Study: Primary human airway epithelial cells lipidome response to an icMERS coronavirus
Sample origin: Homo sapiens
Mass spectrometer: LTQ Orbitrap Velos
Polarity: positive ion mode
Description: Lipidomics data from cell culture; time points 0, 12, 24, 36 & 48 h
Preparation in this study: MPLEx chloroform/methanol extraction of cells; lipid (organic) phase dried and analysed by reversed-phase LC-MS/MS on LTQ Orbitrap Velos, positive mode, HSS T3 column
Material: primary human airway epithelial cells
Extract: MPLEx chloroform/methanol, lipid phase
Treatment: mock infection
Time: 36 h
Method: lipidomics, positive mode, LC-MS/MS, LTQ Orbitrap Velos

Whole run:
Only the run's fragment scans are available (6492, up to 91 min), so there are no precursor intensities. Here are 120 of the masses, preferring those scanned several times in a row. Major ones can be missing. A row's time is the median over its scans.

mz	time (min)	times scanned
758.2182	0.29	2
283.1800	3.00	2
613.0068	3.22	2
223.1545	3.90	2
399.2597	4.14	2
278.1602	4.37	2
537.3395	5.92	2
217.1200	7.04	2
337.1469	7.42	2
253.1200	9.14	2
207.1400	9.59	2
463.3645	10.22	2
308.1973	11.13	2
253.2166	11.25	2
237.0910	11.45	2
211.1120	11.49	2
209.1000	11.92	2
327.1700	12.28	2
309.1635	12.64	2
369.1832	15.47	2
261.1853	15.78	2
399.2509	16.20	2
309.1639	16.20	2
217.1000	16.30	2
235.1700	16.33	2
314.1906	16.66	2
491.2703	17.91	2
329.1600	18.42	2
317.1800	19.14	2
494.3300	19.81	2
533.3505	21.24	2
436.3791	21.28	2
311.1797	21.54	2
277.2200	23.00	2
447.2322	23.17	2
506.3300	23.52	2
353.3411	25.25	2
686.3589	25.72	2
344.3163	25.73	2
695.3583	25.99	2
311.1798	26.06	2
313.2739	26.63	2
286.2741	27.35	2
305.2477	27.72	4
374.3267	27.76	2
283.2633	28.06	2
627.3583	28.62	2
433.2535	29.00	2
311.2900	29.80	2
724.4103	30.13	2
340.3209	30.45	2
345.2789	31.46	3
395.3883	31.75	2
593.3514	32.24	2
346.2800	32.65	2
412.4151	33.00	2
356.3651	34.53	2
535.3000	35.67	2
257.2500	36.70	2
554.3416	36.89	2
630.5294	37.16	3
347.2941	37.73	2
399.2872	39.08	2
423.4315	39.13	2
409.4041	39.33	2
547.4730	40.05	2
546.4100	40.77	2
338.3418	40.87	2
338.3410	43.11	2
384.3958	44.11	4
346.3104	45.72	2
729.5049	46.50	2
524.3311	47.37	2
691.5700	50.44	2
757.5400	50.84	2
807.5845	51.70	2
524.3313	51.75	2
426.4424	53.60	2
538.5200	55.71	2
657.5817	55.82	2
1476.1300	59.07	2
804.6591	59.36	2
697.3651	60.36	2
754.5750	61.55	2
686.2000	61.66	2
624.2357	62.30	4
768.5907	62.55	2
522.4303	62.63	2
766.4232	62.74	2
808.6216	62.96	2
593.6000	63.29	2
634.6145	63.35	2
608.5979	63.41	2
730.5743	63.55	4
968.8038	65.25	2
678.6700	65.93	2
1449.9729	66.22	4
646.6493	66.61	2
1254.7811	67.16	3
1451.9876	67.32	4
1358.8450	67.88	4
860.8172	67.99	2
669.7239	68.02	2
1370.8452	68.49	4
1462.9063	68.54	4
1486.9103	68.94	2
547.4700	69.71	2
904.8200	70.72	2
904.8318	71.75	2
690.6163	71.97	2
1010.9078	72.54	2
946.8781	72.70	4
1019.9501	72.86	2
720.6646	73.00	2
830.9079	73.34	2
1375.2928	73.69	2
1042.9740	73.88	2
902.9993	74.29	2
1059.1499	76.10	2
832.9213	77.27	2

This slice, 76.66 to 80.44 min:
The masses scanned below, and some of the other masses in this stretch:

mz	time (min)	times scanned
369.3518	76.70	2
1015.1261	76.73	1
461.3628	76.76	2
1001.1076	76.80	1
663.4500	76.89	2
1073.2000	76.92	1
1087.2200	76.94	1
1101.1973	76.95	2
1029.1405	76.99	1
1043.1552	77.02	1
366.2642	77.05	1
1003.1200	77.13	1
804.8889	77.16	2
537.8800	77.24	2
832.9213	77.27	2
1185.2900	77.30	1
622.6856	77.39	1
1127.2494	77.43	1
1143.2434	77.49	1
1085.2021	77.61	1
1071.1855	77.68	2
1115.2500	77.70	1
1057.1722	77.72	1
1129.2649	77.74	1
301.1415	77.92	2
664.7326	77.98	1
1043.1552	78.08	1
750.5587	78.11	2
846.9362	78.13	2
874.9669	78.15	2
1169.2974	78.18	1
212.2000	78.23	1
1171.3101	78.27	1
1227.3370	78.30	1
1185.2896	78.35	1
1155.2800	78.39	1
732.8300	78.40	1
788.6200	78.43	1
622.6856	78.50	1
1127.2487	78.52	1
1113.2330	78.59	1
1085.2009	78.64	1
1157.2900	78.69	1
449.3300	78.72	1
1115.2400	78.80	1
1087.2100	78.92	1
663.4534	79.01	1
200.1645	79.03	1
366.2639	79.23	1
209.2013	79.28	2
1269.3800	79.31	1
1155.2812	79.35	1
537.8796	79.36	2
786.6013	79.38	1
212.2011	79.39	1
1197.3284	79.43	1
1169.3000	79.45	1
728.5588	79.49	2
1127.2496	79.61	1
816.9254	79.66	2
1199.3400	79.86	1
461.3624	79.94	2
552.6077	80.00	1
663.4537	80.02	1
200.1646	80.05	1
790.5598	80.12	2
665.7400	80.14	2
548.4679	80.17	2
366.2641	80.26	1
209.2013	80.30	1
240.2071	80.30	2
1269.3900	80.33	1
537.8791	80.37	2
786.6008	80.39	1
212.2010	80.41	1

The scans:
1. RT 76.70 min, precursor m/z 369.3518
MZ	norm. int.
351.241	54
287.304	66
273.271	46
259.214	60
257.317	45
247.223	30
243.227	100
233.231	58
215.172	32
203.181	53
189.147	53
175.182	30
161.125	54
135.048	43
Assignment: The ion is C27H45+. A better scan would help confirm this. Some main peaks are unassigned, so the spectrum may be mixed.

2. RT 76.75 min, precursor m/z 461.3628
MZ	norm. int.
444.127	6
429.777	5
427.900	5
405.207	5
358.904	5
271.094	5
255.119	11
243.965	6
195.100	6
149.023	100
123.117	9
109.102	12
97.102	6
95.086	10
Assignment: C29H49O4+; most likely C29H48O4 as [M+H]+. No structure assigned. (p = 0.86).
Possible structures for C29H48O4 [M+H]+ (probability):
  1-O-decyl 2-O-undecyl benzene-1,2-dicarboxylate, CCCCCCCCCCCOC(=O)c1ccccc1C(=O)OCCCCCCCCCC 19%
  2-henicosoxycarbonylbenzoic acid, CCCCCCCCCCCCCCCCCCCCCOC(=O)c1ccccc1C(=O)O 7%
  1-O-decyl 2-O-(9-methyldecyl) benzene-1,2-dicarboxylate, CCCCCCCCCCOC(=O)c1ccccc1C(=O)OCCCCCCCCC(C)C 3%
  other 71%
Peaks:
  95.086 = C7H11+
  97.102 = C7H13+
  109.102 = C8H13+
  123.117 = C9H15+
  149.023 = C8H5O3+

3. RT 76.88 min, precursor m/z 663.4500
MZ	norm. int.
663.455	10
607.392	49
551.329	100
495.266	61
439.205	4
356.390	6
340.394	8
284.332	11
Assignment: [M+H]+ of C42H63O4P, probably Tris(2,4-di-tert-butylphenyl)phosphate, CC(C)(C)c1ccc(OP(=O)(Oc2ccc(C(C)(C)C)cc2C(C)(C)C)Oc2ccc(C(C)(C)C)cc2C(C)(C)C)c(C(C)(C)C)c1. (p = 0.78).
Possible structures for C42H63O4P [M+H]+ (probability):
  Tris(2,4-di-tert-butylphenyl)phosphate, CC(C)(C)c1ccc(OP(=O)(Oc2ccc(C(C)(C)C)cc2C(C)(C)C)Oc2ccc(C(C)(C)C)cc2C(C)(C)C)c(C(C)(C)C)c1 78%
  tris(3,5-ditert-butylphenyl) phosphate, CC(C)(C)c1cc(OP(=O)(Oc2cc(C(C)(C)C)cc(C(C)(C)C)c2)Oc2cc(C(C)(C)C)cc(C(C)(C)C)c2)cc(C(C)(C)C)c1 4%
  other 18%
Peaks:
  495.266 = C30H40O4P+
  551.329 = C34H48O4P+
  607.392 = C38H56O4P+ (C4H8 lost)
  663.455 = precursor

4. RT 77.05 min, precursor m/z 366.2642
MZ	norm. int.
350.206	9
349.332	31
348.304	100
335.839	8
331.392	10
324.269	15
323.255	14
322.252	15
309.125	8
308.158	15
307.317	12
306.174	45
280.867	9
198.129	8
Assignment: Tentative composition C21H36NO4+. Some main peaks are unassigned, so the spectrum may be mixed.

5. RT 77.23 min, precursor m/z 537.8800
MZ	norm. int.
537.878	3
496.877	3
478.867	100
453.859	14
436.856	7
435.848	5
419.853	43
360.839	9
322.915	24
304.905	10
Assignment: Reads as inorganic or metal-containing ion. (p = 0.80)

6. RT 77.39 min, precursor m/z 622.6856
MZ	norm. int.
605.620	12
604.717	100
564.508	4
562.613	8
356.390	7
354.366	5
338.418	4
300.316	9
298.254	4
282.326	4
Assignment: Tentative composition C42H88NO+.

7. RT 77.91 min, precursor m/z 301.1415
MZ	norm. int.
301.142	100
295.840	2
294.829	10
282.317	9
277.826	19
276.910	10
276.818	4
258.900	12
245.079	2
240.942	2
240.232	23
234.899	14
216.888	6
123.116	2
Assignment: Precursor loses C4H8 to 245.079.

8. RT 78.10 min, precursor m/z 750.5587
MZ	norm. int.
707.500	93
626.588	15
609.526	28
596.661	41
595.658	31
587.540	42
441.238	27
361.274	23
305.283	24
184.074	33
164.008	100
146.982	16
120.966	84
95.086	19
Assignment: Low-mass fragments fit 95.086 C7H11+.

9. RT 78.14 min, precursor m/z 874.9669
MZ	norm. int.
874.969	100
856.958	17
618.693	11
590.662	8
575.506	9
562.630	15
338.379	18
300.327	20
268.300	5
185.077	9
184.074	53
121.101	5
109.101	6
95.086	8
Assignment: Precursor loses H2O to 856.958. Low-mass fragments fit 121.101 C9H13+, 109.101 C8H13+, 95.086 C7H11+.

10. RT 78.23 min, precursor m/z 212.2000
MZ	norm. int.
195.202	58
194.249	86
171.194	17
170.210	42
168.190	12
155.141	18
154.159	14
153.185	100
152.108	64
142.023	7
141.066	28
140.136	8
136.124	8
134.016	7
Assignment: Tentative composition C13H26NO+. A better scan would help confirm this. Some main peaks are unassigned, so the spectrum may be mixed.

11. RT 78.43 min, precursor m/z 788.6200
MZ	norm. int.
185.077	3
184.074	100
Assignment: C44H87NO8P+; most likely C44H86NO8P as [M+H]+. No structure assigned. (p = 0.99).
Peaks:
  184.074 = C5H15NO4P+

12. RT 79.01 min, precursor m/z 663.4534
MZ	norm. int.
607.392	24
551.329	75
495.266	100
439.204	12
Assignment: [M+H]+ of C42H63O4P, probably Tris(2,4-di-tert-butylphenyl)phosphate, CC(C)(C)c1ccc(OP(=O)(Oc2ccc(C(C)(C)C)cc2C(C)(C)C)Oc2ccc(C(C)(C)C)cc2C(C)(C)C)c(C(C)(C)C)c1. (p = 0.80).
Possible structures for C42H63O4P [M+H]+ (probability):
  Tris(2,4-di-tert-butylphenyl)phosphate, CC(C)(C)c1ccc(OP(=O)(Oc2ccc(C(C)(C)C)cc2C(C)(C)C)Oc2ccc(C(C)(C)C)cc2C(C)(C)C)c(C(C)(C)C)c1 80%
  tris(3,5-ditert-butylphenyl) phosphate, CC(C)(C)c1cc(OP(=O)(Oc2cc(C(C)(C)C)cc(C(C)(C)C)c2)Oc2cc(C(C)(C)C)cc(C(C)(C)C)c2)cc(C(C)(C)C)c1 4%
  other 16%
Peaks:
  439.204 = C26H32O4P+
  495.266 = C30H40O4P+
  551.329 = C34H48O4P+
  607.392 = C38H56O4P+ (C4H8 lost)

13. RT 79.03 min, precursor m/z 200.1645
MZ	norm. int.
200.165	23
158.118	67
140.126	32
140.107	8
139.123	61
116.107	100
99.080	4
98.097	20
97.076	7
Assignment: C11H22NO2+; most likely C11H21NO2 as [M+H]+. No structure assigned. (p = 0.74).
Peaks:
  98.097 = C6H12N+
  99.080 = C6H11O+
  116.107 = C6H14NO+ (C5H8O lost)
  140.107 = C8H14NO+ (C3H8O lost)
  158.118 = C8H16NO2+ (C3H6 lost)
  200.165 = precursor

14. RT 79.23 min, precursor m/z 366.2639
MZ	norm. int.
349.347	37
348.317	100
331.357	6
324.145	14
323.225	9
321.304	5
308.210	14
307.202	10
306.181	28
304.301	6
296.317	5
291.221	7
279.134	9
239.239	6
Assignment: Tentative composition C21H36NO4+. A better scan would help confirm this. Some main peaks are unassigned, so the spectrum may be mixed.

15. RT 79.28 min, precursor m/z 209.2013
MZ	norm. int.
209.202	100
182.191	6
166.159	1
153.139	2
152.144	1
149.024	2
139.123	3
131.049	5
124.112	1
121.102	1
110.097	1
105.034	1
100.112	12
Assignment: C13H25N2+; most likely C13H24N2 as [M+H]+. No structure assigned. (p = 0.79).
Peaks:
  100.112 = C6H14N+
  110.097 = C7H12N+ (C6H13N lost)
  121.102 = C9H13+ (C4H12N2 lost)
  124.112 = C8H14N+ (C5H11N lost)
  139.123 = C8H15N2+ (C5H10 lost)
  152.144 = C10H18N+ (C3H7N lost)
  153.139 = C9H17N2+ (C4H8 lost)
  166.159 = C11H20N+ (C2H5N lost)
  182.191 = C12H24N+ (HCN lost)
  209.202 = precursor

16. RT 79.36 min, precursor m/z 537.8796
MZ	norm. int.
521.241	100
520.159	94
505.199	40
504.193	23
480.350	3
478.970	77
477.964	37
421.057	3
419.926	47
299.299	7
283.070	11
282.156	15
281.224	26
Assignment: Reads as inorganic or metal-containing ion. A better scan would help confirm this. (p = 0.78)

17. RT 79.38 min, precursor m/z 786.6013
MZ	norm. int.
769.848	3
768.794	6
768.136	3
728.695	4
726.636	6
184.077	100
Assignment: The ion is C44H85NO8P+.

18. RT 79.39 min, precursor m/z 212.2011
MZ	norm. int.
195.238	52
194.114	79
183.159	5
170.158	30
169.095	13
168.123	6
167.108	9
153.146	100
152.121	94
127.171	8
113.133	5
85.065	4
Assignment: Tentative composition C13H26NO+. A better scan would help confirm this. Some main peaks are unassigned, so the spectrum may be mixed.

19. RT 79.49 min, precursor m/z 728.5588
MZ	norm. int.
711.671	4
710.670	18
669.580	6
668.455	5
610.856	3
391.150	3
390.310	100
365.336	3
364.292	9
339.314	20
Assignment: The ion is C41H79NO7P+. A better scan would help confirm this.

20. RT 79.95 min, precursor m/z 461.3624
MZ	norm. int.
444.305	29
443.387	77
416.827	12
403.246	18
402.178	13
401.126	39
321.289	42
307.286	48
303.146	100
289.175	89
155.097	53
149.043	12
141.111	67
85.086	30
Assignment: The ion is C29H49O4+. A better scan would help confirm this. Some main peaks are unassigned, so the spectrum may be mixed.

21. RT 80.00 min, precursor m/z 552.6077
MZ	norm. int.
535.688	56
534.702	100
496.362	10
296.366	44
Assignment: Tentative composition C37H78NO+.

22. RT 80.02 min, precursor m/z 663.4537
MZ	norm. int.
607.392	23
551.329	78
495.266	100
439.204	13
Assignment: [M+H]+ of C42H63O4P, probably Tris(2,4-di-tert-butylphenyl)phosphate, CC(C)(C)c1ccc(OP(=O)(Oc2ccc(C(C)(C)C)cc2C(C)(C)C)Oc2ccc(C(C)(C)C)cc2C(C)(C)C)c(C(C)(C)C)c1. (p = 0.80). Class: Organic phosphoric acids and derivatives.
Possible structures for C42H63O4P [M+H]+ (probability):
  Tris(2,4-di-tert-butylphenyl)phosphate, CC(C)(C)c1ccc(OP(=O)(Oc2ccc(C(C)(C)C)cc2C(C)(C)C)Oc2ccc(C(C)(C)C)cc2C(C)(C)C)c(C(C)(C)C)c1 80%
  tris(3,5-ditert-butylphenyl) phosphate, CC(C)(C)c1cc(OP(=O)(Oc2cc(C(C)(C)C)cc(C(C)(C)C)c2)Oc2cc(C(C)(C)C)cc(C(C)(C)C)c2)cc(C(C)(C)C)c1 4%
  other 16%
Peaks:
  439.204 = C26H32O4P+
  495.266 = C30H40O4P+
  551.329 = C34H48O4P+
  607.392 = C38H56O4P+ (C4H8 lost)

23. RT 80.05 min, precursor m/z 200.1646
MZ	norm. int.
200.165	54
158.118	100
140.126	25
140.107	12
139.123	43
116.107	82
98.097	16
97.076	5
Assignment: C11H22NO2+; most likely C11H21NO2 as [M+H]+. No structure assigned. (p = 0.74).
Peaks:
  98.097 = C6H12N+
  116.107 = C6H14NO+ (C5H8O lost)
  140.107 = C8H14NO+ (C3H8O lost)
  158.118 = C8H16NO2+ (C3H6 lost)
  200.165 = precursor

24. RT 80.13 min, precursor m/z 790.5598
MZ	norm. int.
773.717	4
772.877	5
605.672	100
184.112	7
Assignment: The ion is C42H81NO10P+. A better scan would help confirm this.

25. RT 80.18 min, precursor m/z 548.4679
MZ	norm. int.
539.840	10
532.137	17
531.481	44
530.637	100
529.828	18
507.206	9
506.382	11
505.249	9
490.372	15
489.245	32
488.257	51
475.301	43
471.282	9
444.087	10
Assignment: Tentative composition C34H62NO4+. A better scan would help confirm this. Some main peaks are unassigned, so the spectrum may be mixed.

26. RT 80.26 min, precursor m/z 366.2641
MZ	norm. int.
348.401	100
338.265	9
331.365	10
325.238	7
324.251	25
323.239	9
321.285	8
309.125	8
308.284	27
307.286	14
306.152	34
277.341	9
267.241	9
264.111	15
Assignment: Tentative composition C21H36NO4+. A better scan would help confirm this. Some main peaks are unassigned, so the spectrum may be mixed.

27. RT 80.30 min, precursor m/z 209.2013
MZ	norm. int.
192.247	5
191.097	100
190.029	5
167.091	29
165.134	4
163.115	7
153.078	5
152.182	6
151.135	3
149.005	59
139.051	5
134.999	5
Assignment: The ion is C13H25N2+. A better scan would help confirm this. Some main peaks are unassigned, so the spectrum may be mixed.

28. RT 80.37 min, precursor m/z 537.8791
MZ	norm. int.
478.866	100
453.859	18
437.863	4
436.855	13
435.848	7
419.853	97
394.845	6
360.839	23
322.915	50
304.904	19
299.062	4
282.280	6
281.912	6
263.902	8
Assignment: Reads as inorganic or metal-containing ion. (p = 0.80)

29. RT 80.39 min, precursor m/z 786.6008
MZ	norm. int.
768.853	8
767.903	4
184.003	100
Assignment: Tentative composition C44H85NO8P+. (p = 0.72)

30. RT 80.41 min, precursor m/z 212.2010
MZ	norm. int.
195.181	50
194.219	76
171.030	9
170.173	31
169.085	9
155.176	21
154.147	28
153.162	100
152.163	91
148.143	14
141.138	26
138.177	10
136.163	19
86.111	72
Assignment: Tentative composition C13H26NO+. Some main peaks are unassigned, so the spectrum may be mixed.

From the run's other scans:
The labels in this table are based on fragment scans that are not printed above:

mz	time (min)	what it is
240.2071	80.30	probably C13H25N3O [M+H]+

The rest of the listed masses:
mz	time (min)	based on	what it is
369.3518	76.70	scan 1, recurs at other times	probably C27H45+ (the spectrum may be mixed) (perhaps background, or a peak's tail)
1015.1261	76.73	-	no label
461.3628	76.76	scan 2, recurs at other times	probably C29H48O4 [M+H]+ (perhaps background, or a peak's tail)
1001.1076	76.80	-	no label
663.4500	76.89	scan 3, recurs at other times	likely Tris(2,4-di-tert-butylphenyl)phosphate, C42H63O4P [M+H]+, usually a lab contaminant (perhaps background, or a peak's tail)
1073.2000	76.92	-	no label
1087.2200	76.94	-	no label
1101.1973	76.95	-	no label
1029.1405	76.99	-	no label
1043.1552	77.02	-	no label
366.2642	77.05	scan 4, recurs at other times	tentatively C21H36NO4+ (the spectrum may be mixed) (perhaps background, or a peak's tail)
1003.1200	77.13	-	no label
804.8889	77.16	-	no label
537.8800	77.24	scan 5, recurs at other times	probably an inorganic or metal-containing ion (perhaps background, or a peak's tail)
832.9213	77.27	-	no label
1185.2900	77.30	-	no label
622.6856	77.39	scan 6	tentatively C42H88NO+
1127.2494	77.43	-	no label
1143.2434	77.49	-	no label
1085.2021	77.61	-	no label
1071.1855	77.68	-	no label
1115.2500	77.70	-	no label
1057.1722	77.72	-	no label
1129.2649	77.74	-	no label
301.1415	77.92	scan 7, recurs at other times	no label (perhaps background, or a peak's tail)
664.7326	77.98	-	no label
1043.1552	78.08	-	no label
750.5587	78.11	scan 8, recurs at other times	no label (perhaps background, or a peak's tail)
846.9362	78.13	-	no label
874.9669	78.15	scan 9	no label
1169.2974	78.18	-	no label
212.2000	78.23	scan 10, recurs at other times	tentatively C13H26NO+ (the spectrum may be mixed) (perhaps background, or a peak's tail)
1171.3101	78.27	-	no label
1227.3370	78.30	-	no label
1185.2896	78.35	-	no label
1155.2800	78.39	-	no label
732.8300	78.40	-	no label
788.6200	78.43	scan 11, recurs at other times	probably C44H86NO8P [M+H]+ (perhaps background, or a peak's tail)
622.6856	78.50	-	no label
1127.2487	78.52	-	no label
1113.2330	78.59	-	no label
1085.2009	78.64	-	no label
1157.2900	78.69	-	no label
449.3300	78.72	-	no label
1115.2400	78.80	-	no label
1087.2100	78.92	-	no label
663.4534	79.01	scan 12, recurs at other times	likely Tris(2,4-di-tert-butylphenyl)phosphate, C42H63O4P [M+H]+, usually a lab contaminant (perhaps background, or a peak's tail)
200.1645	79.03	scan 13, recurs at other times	probably C11H21NO2 [M+H]+ (perhaps background, or a peak's tail)
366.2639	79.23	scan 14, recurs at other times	tentatively C21H36NO4+ (the spectrum may be mixed) (perhaps background, or a peak's tail)
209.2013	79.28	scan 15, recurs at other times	probably C13H24N2 [M+H]+ (perhaps background, or a peak's tail)
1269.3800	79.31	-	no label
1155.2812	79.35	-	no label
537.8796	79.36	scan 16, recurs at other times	probably an inorganic or metal-containing ion (perhaps background, or a peak's tail)
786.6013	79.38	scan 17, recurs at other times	probably C44H85NO8P+ (perhaps background, or a peak's tail)
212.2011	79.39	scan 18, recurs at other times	tentatively C13H26NO+ (the spectrum may be mixed) (perhaps background, or a peak's tail)
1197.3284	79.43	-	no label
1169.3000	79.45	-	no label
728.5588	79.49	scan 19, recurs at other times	probably C41H79NO7P+ (perhaps background, or a peak's tail)
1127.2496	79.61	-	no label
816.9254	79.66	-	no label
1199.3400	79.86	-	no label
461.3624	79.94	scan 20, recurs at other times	probably C29H49O4+ (the spectrum may be mixed) (perhaps background, or a peak's tail)
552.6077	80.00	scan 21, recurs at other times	tentatively C37H78NO+ (perhaps background, or a peak's tail)
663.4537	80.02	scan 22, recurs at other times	likely Tris(2,4-di-tert-butylphenyl)phosphate, C42H63O4P [M+H]+, usually a lab contaminant (perhaps background, or a peak's tail)
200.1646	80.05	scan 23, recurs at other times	probably C11H21NO2 [M+H]+ (perhaps background, or a peak's tail)
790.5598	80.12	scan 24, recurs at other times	probably C42H81NO10P+ (perhaps background, or a peak's tail)
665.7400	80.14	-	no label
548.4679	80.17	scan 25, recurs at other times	tentatively C34H62NO4+ (the spectrum may be mixed) (perhaps background, or a peak's tail)
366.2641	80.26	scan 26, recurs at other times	tentatively C21H36NO4+ (the spectrum may be mixed) (perhaps background, or a peak's tail)
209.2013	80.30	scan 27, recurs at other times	probably C13H25N2+ (the spectrum may be mixed) (perhaps background, or a peak's tail)
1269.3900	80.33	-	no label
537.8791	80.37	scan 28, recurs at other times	probably an inorganic or metal-containing ion (perhaps background, or a peak's tail)
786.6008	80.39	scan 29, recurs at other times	tentatively C44H85NO8P+ (perhaps background, or a peak's tail)
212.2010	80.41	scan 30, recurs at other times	tentatively C13H26NO+ (the spectrum may be mixed) (perhaps background, or a peak's tail)